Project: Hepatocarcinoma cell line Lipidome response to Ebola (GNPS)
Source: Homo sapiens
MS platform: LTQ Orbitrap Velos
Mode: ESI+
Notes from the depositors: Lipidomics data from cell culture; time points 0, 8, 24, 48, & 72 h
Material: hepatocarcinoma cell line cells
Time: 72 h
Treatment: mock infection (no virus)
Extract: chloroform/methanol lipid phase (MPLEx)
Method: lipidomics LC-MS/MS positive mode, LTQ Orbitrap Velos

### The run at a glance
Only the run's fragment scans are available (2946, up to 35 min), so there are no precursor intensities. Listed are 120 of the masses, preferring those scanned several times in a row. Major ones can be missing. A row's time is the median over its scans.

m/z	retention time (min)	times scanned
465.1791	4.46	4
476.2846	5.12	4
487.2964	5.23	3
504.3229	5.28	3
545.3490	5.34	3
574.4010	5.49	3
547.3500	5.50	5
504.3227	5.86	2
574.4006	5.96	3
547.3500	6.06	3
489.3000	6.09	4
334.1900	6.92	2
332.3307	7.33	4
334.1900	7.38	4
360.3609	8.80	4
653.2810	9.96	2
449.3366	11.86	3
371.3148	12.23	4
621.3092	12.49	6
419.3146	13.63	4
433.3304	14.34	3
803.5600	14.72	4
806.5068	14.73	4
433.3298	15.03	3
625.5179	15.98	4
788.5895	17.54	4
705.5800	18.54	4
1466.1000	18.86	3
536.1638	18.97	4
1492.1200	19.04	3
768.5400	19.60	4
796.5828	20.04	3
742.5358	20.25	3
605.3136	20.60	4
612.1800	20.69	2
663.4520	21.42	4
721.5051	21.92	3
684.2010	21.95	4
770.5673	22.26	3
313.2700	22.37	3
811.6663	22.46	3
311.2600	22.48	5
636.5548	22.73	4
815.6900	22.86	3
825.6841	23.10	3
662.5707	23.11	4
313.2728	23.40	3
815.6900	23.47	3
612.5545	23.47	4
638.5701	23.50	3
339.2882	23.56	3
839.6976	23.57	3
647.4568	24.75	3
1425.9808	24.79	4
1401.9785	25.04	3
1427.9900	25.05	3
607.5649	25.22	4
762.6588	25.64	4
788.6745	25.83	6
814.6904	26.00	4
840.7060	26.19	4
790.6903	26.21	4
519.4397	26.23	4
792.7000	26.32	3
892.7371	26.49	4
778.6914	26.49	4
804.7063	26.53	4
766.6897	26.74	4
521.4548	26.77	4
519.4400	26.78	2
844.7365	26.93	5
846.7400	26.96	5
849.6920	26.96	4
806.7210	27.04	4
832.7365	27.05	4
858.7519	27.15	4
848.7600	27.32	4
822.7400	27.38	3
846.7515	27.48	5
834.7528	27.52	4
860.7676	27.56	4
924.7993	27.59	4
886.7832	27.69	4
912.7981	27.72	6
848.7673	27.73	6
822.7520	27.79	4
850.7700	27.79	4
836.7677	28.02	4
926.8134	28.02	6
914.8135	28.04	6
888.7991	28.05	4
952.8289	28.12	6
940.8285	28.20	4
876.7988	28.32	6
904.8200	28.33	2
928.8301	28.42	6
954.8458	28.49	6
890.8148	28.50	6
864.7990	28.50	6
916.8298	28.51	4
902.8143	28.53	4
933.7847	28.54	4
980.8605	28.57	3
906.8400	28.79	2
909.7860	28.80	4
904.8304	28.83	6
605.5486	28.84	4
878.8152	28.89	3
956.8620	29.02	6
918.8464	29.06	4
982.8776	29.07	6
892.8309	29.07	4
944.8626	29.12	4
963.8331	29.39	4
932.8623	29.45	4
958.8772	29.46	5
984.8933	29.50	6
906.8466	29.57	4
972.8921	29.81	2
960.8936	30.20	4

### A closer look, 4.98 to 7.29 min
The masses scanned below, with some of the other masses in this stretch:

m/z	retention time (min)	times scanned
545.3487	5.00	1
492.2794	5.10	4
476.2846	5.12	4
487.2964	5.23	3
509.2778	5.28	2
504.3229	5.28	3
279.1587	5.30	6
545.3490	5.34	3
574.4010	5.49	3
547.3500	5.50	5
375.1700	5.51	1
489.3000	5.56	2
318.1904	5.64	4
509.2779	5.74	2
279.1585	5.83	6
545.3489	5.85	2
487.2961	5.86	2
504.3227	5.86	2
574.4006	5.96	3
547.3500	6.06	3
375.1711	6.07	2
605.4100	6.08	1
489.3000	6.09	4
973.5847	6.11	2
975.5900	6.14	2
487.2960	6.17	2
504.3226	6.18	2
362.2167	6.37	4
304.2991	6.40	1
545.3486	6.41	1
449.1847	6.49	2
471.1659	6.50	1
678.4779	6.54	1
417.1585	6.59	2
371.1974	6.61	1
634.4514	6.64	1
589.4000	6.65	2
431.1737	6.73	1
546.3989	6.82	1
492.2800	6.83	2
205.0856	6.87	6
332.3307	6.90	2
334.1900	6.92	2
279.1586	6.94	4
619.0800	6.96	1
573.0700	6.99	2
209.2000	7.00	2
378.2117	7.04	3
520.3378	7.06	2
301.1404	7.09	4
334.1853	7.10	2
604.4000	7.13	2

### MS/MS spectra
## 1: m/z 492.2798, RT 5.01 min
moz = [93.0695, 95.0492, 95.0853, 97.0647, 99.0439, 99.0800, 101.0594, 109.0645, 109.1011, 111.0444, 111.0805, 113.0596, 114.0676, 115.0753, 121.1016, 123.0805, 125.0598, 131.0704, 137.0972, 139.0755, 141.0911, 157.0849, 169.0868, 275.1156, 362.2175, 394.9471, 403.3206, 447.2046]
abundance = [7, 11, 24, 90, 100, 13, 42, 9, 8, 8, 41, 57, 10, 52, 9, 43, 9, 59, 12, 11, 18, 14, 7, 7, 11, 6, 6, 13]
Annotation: Ion formula C23H42NO10+; adduct and structure open.
Fragment ions: 362.2175 C17H32NO7+; 169.0868 C9H13O3+; 157.0849 C8H13O3+; 141.0911 C8H13O2+; 139.0755 C8H11O2+; 131.0704 C6H11O3+; 125.0598 C7H9O2+; 123.0805 C8H11O+; 121.1016 C9H13+; 115.0753 C6H11O2+; 113.0596 C6H9O2+; 111.0805 C7H11O+; 111.0444 C6H7O2+; 109.1011 C8H13+; 109.0645 C7H9O+; 101.0594 C5H9O2+; 99.0800 C6H11O+; 99.0439 C5H7O2+; 97.0647 C6H9O+; 95.0853 C7H11+; 95.0492 C6H7O+; 93.0695 C7H9+

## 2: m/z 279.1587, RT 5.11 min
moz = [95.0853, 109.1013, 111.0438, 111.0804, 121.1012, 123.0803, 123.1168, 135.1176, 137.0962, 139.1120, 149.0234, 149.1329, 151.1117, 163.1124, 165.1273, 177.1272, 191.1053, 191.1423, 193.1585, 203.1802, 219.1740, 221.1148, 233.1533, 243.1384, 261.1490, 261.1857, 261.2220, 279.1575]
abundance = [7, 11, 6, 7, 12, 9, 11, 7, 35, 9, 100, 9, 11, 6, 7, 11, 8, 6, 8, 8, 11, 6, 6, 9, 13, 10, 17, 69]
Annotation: Ion C16H23O4+, likely [M+H]+ of C16H22O4; structure open.
Fragment ions: 279.1575 C16H23O4+ (precursor); 261.1490 C16H21O3+ loss of H2O; 243.1384 C16H19O2+ loss of 2 H2O; 233.1533 C15H21O2+ loss of CH2O2; 193.1585 C13H21O+ loss of C3H2O3; 191.1423 C13H19O+ loss of C3H4O3; 177.1272 C12H17O+; 165.1273 C11H17O+; 163.1124 C11H15O+; 151.1117 C10H15O+; 149.1329 C11H17+; 149.0234 C8H5O3+; 139.1120 C9H15O+; 137.0962 C9H13O+; 135.1176 C10H15+; 123.1168 C9H15+; 123.0803 C8H11O+; 121.1012 C9H13+; 111.0804 C7H11O+; 111.0438 C6H7O2+; 109.1013 C8H13+; 95.0853 C7H11+

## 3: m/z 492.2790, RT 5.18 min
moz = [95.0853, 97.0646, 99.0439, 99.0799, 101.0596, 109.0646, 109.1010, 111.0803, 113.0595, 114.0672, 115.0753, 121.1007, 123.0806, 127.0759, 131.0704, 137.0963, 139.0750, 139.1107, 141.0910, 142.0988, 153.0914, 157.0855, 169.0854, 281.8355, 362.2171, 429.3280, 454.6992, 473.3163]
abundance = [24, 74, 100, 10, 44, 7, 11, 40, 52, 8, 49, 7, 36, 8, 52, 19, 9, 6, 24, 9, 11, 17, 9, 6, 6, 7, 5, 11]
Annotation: Ion formula C23H42NO10+; adduct and structure open.
Fragment ions: 362.2171 C17H32NO7+; 169.0854 C9H13O3+; 157.0855 C8H13O3+; 153.0914 C9H13O2+; 141.0910 C8H13O2+; 139.0750 C8H11O2+; 137.0963 C9H13O+; 131.0704 C6H11O3+; 127.0759 C7H11O2+; 123.0806 C8H11O+; 121.1007 C9H13+; 115.0753 C6H11O2+; 113.0595 C6H9O2+; 111.0803 C7H11O+; 109.1010 C8H13+; 109.0646 C7H9O+; 101.0596 C5H9O2+; 99.0799 C6H11O+; 99.0439 C5H7O2+; 97.0646 C6H9O+; 95.0853 C7H11+

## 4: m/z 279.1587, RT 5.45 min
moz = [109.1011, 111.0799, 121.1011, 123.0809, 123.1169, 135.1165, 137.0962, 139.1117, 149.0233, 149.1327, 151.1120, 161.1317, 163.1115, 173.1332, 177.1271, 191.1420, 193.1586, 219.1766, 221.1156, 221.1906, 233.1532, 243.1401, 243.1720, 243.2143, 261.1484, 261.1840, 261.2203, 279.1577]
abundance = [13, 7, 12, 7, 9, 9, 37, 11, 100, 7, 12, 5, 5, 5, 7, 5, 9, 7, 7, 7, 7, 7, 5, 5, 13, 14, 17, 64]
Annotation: Ion C16H23O4+, likely [M+H]+ of C16H22O4; structure open.
Fragment ions: 279.1577 C16H23O4+ (precursor); 261.1484 C16H21O3+ loss of H2O; 233.1532 C15H21O2+ loss of CH2O2; 193.1586 C13H21O+ loss of C3H2O3; 191.1420 C13H19O+ loss of C3H4O3; 177.1271 C12H17O+; 173.1332 C13H17+; 163.1115 C11H15O+; 161.1317 C12H17+; 151.1120 C10H15O+; 149.1327 C11H17+; 149.0233 C8H5O3+; 139.1117 C9H15O+; 137.0962 C9H13O+; 135.1165 C10H15+; 123.1169 C9H15+; 123.0809 C8H11O+; 121.1011 C9H13+; 111.0799 C7H11O+; 109.1011 C8H13+

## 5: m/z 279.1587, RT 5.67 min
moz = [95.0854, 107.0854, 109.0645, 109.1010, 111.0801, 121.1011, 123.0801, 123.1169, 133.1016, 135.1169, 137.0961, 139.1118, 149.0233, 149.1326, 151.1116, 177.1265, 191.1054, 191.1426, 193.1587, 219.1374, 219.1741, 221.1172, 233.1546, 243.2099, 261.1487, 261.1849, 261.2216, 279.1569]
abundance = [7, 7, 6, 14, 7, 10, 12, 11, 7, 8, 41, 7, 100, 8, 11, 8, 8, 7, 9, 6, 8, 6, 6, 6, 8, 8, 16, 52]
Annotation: Ion formula C16H23O4+; adduct and structure open.
Fragment ions: 279.1569 C16H23O4+ (precursor); 261.1487 C16H21O3+ loss of H2O; 221.1172 C13H17O3+ loss of C3H6O; 219.1374 C14H19O2+ loss of C2H4O2; 193.1587 C13H21O+ loss of C3H2O3; 191.1426 C13H19O+ loss of C3H4O3; 177.1265 C12H17O+; 151.1116 C10H15O+; 149.1326 C11H17+; 149.0233 C8H5O3+; 139.1118 C9H15O+; 137.0961 C9H13O+; 135.1169 C10H15+; 133.1016 C10H13+; 123.1169 C9H15+; 123.0801 C8H11O+; 121.1011 C9H13+; 111.0801 C7H11O+; 109.1010 C8H13+; 109.0645 C7H9O+; 107.0854 C8H11+; 95.0854 C7H11+

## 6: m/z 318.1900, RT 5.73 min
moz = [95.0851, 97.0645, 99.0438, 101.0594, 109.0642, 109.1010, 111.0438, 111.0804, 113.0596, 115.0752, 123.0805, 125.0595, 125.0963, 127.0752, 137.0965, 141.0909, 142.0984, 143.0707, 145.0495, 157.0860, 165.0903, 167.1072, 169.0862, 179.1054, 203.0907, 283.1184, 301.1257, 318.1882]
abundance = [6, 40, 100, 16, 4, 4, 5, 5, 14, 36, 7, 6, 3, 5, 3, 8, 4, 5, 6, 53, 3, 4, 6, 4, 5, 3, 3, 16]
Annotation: Ion C15H28NO6+, likely [M+NH4]+ of C15H24O6; structure open.
Fragment ions: 318.1882 C15H28NO6+ (precursor); 203.0907 C9H15O5+; 169.0862 C9H13O3+; 157.0860 C8H13O3+; 145.0495 C6H9O4+; 143.0707 C7H11O3+; 141.0909 C8H13O2+; 127.0752 C7H11O2+; 125.0595 C7H9O2+; 123.0805 C8H11O+; 115.0752 C6H11O2+; 113.0596 C6H9O2+; 111.0804 C7H11O+; 111.0438 C6H7O2+; 101.0594 C5H9O2+; 99.0438 C5H7O2+; 97.0645 C6H9O+; 95.0851 C7H11+

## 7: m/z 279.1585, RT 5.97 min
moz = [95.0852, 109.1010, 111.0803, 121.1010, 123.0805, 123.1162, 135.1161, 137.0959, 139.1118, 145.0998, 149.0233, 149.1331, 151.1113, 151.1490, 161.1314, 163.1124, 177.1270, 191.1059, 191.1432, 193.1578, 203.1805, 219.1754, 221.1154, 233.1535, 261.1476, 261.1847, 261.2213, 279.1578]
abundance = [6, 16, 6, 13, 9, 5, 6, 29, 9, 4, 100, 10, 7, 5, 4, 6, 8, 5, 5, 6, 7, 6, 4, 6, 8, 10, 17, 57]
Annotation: Ion C16H23O4+, likely [M+H]+ of C16H22O4; structure open.
Fragment ions: 279.1578 C16H23O4+ (precursor); 261.1476 C16H21O3+ loss of H2O; 233.1535 C15H21O2+ loss of CH2O2; 193.1578 C13H21O+ loss of C3H2O3; 191.1432 C13H19O+ loss of C3H4O3; 191.1059 C12H15O2+ loss of C4H8O2; 177.1270 C12H17O+; 163.1124 C11H15O+; 151.1490 C11H19+; 151.1113 C10H15O+; 149.1331 C11H17+; 149.0233 C8H5O3+; 139.1118 C9H15O+; 137.0959 C9H13O+; 135.1161 C10H15+; 123.1162 C9H15+; 123.0805 C8H11O+; 121.1010 C9H13+; 111.0803 C7H11O+; 109.1010 C8H13+; 95.0852 C7H11+

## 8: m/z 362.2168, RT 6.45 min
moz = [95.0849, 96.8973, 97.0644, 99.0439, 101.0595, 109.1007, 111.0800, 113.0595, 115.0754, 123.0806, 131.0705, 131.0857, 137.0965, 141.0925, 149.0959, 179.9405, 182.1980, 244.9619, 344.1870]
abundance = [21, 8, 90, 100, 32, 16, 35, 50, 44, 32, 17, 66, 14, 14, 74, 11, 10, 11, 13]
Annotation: Ion formula C17H32NO7+; adduct and structure open.
Fragment ions: 149.0959 C10H13O+; 137.0965 C9H13O+; 131.0857 C10H11+; 131.0705 C6H11O3+; 123.0806 C8H11O+; 115.0754 C6H11O2+; 113.0595 C6H9O2+; 111.0800 C7H11O+; 109.1007 C8H13+; 101.0595 C5H9O2+; 99.0439 C5H7O2+; 97.0644 C6H9O+; 95.0849 C7H11+
Chance of each structure for C17H28O7 [M+NH4]+: [6-oxo-6-(2-prop-2-enoyloxyethoxy)hexyl] 6-hydroxyhexanoate, C=CC(=O)OCCOC(=O)CCCCCOC(=O)CCCCCO: 0.11; C=CC(=O)OCCCOC(C1COC(C)(C)O1)C1COC(C)(C)O1: 0.04; none of these: 0.85

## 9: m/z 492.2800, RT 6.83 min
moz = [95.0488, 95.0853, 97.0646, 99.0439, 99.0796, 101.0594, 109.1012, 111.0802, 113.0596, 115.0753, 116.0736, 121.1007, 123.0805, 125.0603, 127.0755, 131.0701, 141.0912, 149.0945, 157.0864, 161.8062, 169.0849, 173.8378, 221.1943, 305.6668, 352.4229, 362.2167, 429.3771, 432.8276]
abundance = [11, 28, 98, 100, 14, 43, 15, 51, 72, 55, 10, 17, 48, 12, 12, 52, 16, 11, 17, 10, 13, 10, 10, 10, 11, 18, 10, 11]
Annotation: Ion formula C23H42NO10+; adduct and structure open.
Fragment ions: 362.2167 C17H32NO7+; 169.0849 C9H13O3+; 157.0864 C8H13O3+; 141.0912 C8H13O2+; 131.0701 C6H11O3+; 127.0755 C7H11O2+; 125.0603 C7H9O2+; 123.0805 C8H11O+; 121.1007 C9H13+; 115.0753 C6H11O2+; 113.0596 C6H9O2+; 111.0802 C7H11O+; 109.1012 C8H13+; 101.0594 C5H9O2+; 99.0796 C6H11O+; 99.0439 C5H7O2+; 97.0646 C6H9O+; 95.0853 C7H11+; 95.0488 C6H7O+

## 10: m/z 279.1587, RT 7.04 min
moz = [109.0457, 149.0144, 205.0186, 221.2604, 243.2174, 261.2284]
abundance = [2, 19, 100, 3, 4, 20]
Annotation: Ion formula C16H23O4+; adduct and structure open. A better scan would help confirm this. Some main peaks are unassigned, so the spectrum may be mixed.

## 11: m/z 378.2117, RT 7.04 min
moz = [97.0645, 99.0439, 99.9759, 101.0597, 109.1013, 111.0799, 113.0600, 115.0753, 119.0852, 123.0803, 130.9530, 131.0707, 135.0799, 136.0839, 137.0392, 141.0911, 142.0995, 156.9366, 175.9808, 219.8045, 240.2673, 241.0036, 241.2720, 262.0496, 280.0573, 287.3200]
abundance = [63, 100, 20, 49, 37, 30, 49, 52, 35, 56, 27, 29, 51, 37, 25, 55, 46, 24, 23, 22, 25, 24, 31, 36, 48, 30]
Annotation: Tentative composition C17H32NO8+. A better scan would help confirm this.
Fragment ions: 141.0911 C8H13O2+; 135.0799 C9H11O+; 131.0707 C6H11O3+; 123.0803 C8H11O+; 119.0852 C9H11+; 115.0753 C6H11O2+; 113.0600 C6H9O2+; 111.0799 C7H11O+; 109.1013 C8H13+; 101.0597 C5H9O2+; 99.0439 C5H7O2+; 97.0645 C6H9O+

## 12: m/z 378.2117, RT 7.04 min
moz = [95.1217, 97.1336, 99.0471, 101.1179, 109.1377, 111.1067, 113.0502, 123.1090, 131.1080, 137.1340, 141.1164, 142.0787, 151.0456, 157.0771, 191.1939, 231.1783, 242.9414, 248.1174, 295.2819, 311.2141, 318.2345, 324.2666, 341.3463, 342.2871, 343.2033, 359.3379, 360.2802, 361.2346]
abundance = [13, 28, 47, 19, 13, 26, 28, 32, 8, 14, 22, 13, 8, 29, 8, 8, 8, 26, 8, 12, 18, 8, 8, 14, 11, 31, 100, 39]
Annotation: Tentative composition C17H32NO8+. A better scan would help confirm this. Some main peaks are unassigned, so the spectrum may be mixed.

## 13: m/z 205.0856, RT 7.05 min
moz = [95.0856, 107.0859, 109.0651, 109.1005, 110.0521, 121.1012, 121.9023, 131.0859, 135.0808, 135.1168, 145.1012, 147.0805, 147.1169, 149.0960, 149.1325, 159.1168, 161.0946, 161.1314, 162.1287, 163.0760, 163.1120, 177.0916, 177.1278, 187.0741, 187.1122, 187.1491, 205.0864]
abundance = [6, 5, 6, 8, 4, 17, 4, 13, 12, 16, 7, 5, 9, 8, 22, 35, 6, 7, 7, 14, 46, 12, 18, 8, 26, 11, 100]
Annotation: Tentative composition C12H13O3+. A better scan would help confirm this.

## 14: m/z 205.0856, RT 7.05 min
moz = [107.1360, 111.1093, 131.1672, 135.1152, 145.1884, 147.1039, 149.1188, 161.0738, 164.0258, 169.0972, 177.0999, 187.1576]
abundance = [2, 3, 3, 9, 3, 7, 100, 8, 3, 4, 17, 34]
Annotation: Tentative composition C12H13O3+. A better scan would help confirm this. Some main peaks are unassigned, so the spectrum may be mixed.

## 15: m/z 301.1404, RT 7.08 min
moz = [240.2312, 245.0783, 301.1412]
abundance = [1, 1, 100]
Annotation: Ion C16H22NaO4+, likely [M+Na]+ of C16H22O4; structure open. A better scan would help confirm this.
Fragment ions: 301.1412 C16H22NaO4+ (precursor); 245.0783 C12H14NaO4+ loss of C4H8
Chance of each structure for C16H22O4 [M+Na]+: Dibutyl phthalate, CCCCOC(=O)c1ccccc1C(=O)OCCCC: 0.26; none of these: 0.74

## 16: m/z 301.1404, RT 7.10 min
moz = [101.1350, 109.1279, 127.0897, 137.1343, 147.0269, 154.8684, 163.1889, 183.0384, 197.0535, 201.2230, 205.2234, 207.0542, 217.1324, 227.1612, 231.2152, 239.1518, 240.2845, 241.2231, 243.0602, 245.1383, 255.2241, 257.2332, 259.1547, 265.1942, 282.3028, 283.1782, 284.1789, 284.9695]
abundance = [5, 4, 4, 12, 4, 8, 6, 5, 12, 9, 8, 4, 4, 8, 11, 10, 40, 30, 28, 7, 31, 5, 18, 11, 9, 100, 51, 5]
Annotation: Ion formula C16H22NaO4+; adduct and structure open. A better scan would help confirm this. Some main peaks are unassigned, so the spectrum may be mixed.

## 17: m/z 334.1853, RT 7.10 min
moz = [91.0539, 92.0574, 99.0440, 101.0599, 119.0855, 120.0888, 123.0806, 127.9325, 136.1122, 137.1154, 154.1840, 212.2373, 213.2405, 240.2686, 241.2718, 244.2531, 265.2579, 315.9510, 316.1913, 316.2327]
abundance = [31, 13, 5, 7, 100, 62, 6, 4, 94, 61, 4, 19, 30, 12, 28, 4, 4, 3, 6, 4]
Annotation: By mass alone: 136.1122 C9H14N+, 123.0806 C8H11O+, 119.0855 C9H11+, 101.0599 C5H9O2+, 91.0539 C7H7+.

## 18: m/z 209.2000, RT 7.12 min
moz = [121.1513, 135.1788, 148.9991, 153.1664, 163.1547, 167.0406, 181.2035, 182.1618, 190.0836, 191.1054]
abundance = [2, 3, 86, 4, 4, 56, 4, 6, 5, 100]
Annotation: Likely siloxane background ion. A better scan would help confirm this.

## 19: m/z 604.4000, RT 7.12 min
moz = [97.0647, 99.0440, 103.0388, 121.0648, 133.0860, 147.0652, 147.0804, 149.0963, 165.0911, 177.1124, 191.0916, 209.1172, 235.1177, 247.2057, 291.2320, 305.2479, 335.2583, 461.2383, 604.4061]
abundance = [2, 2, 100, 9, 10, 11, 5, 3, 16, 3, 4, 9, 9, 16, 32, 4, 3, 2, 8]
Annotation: Tentative formulas, best first: C38H54NO5+, score 0.10. By mass alone: 147.0652 C6H11O4+, 133.0860 C6H13O3+, 121.0648 C8H9O+, 103.0388 C4H7O3+.

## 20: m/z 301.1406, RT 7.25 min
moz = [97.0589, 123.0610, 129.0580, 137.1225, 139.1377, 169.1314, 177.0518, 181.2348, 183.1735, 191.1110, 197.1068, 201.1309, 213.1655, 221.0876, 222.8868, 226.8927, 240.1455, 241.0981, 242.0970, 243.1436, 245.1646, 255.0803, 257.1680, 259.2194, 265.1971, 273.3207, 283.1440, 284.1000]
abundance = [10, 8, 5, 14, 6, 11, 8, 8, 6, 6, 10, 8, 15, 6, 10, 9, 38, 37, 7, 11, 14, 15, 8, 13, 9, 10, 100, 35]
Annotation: Ion formula C16H22NaO4+; adduct and structure open. Another ion of the same compound would help confirm this. Some main peaks are unassigned, so the spectrum may be mixed.

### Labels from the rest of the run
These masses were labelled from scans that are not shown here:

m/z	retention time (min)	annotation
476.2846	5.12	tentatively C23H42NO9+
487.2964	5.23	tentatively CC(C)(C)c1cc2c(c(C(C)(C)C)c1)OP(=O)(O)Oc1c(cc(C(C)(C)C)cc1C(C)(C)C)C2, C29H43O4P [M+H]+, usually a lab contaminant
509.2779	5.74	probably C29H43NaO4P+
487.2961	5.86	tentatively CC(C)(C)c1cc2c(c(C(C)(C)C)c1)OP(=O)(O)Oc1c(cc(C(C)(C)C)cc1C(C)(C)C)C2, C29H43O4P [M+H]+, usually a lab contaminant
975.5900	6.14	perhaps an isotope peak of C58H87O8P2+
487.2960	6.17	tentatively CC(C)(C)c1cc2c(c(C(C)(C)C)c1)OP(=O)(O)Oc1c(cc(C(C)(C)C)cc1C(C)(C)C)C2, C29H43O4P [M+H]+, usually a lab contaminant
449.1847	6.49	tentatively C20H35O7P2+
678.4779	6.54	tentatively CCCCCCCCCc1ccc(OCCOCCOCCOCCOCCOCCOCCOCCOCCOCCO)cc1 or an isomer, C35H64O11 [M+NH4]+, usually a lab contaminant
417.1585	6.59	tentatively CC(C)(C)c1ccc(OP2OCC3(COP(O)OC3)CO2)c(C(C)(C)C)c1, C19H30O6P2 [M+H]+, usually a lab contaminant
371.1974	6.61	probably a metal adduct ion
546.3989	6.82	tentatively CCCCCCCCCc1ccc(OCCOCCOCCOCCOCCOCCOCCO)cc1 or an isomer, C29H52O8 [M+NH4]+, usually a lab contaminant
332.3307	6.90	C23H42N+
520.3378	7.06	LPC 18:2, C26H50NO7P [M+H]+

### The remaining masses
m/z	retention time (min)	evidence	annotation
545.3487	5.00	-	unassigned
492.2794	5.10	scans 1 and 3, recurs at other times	C23H42NO10+ (perhaps background, or a peak's tail)
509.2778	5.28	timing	probably [M+Na]+ of the molecule that gives 487.2964 (C29H43O4P), usually a lab contaminant
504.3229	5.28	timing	probably [M+NH4]+ of the molecule that gives 487.2964 (C29H43O4P), usually a lab contaminant
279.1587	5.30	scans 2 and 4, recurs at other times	probably C16H22O4 [M+H]+ (perhaps background, or a peak's tail)
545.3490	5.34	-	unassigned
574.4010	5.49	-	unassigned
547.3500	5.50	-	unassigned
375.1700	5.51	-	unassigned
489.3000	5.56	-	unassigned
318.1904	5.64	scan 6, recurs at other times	probably C15H24O6 [M+NH4]+ (perhaps background, or a peak's tail)
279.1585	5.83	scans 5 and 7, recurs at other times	probably C16H22O4 [M+H]+ (perhaps background, or a peak's tail)
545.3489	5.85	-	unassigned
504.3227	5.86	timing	probably [M+NH4]+ of the molecule that gives 487.2961 (C29H43O4P), usually a lab contaminant
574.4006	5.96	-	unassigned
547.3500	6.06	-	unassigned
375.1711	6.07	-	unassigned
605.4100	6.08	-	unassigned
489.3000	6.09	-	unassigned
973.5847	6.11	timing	probably [2M+H]+ of the molecule that gives 487.2960 (C29H43O4P), usually a lab contaminant
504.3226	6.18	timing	probably [M+NH4]+ of the molecule that gives 487.2960 (C29H43O4P), usually a lab contaminant
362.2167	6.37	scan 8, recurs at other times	C17H32NO7+ (perhaps background, or a peak's tail)
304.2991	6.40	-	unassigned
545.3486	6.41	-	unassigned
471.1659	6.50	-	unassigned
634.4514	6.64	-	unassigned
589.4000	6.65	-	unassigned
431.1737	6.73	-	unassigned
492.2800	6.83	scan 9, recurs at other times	C23H42NO10+ (perhaps background, or a peak's tail)
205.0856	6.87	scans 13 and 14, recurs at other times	tentatively C12H13O3+ (perhaps background, or a peak's tail)
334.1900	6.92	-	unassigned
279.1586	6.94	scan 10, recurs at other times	probably C16H23O4+ (the spectrum may be mixed) (perhaps background, or a peak's tail)
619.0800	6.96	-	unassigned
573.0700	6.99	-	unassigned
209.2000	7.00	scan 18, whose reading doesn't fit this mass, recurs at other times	unassigned (perhaps background, or a peak's tail)
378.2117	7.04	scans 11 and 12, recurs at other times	tentatively C17H32NO8+ (perhaps background, or a peak's tail)
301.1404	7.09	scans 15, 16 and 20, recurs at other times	probably C16H22O4 [M+Na]+ (perhaps background, or a peak's tail)
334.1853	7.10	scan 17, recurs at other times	unassigned (perhaps background, or a peak's tail)
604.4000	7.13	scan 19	unassigned

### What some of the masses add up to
- At 5.23 min, 3 masses probably come from one molecule, tentatively CC(C)(C)c1cc2c(c(C(C)(C)C)c1)OP(=O)(O)Oc1c(cc(C(C)(C)C)cc1C(C)(C)C)C2 (C29H43O4P), usually a lab contaminant: 487.2964 [M+H]+, 509.2778 [M+Na]+ and 504.3229 [M+NH4]+.
- At 5.86 min, 2 masses probably come from one molecule, tentatively CC(C)(C)c1cc2c(c(C(C)(C)C)c1)OP(=O)(O)Oc1c(cc(C(C)(C)C)cc1C(C)(C)C)C2 (C29H43O4P), usually a lab contaminant: 487.2961 [M+H]+ and 504.3227 [M+NH4]+.
- At 6.17 min, 3 masses probably come from one molecule, tentatively CC(C)(C)c1cc2c(c(C(C)(C)C)c1)OP(=O)(O)Oc1c(cc(C(C)(C)C)cc1C(C)(C)C)C2 (C29H43O4P), usually a lab contaminant: 487.2960 [M+H]+, 504.3226 [M+NH4]+ and 973.5847 [2M+H]+.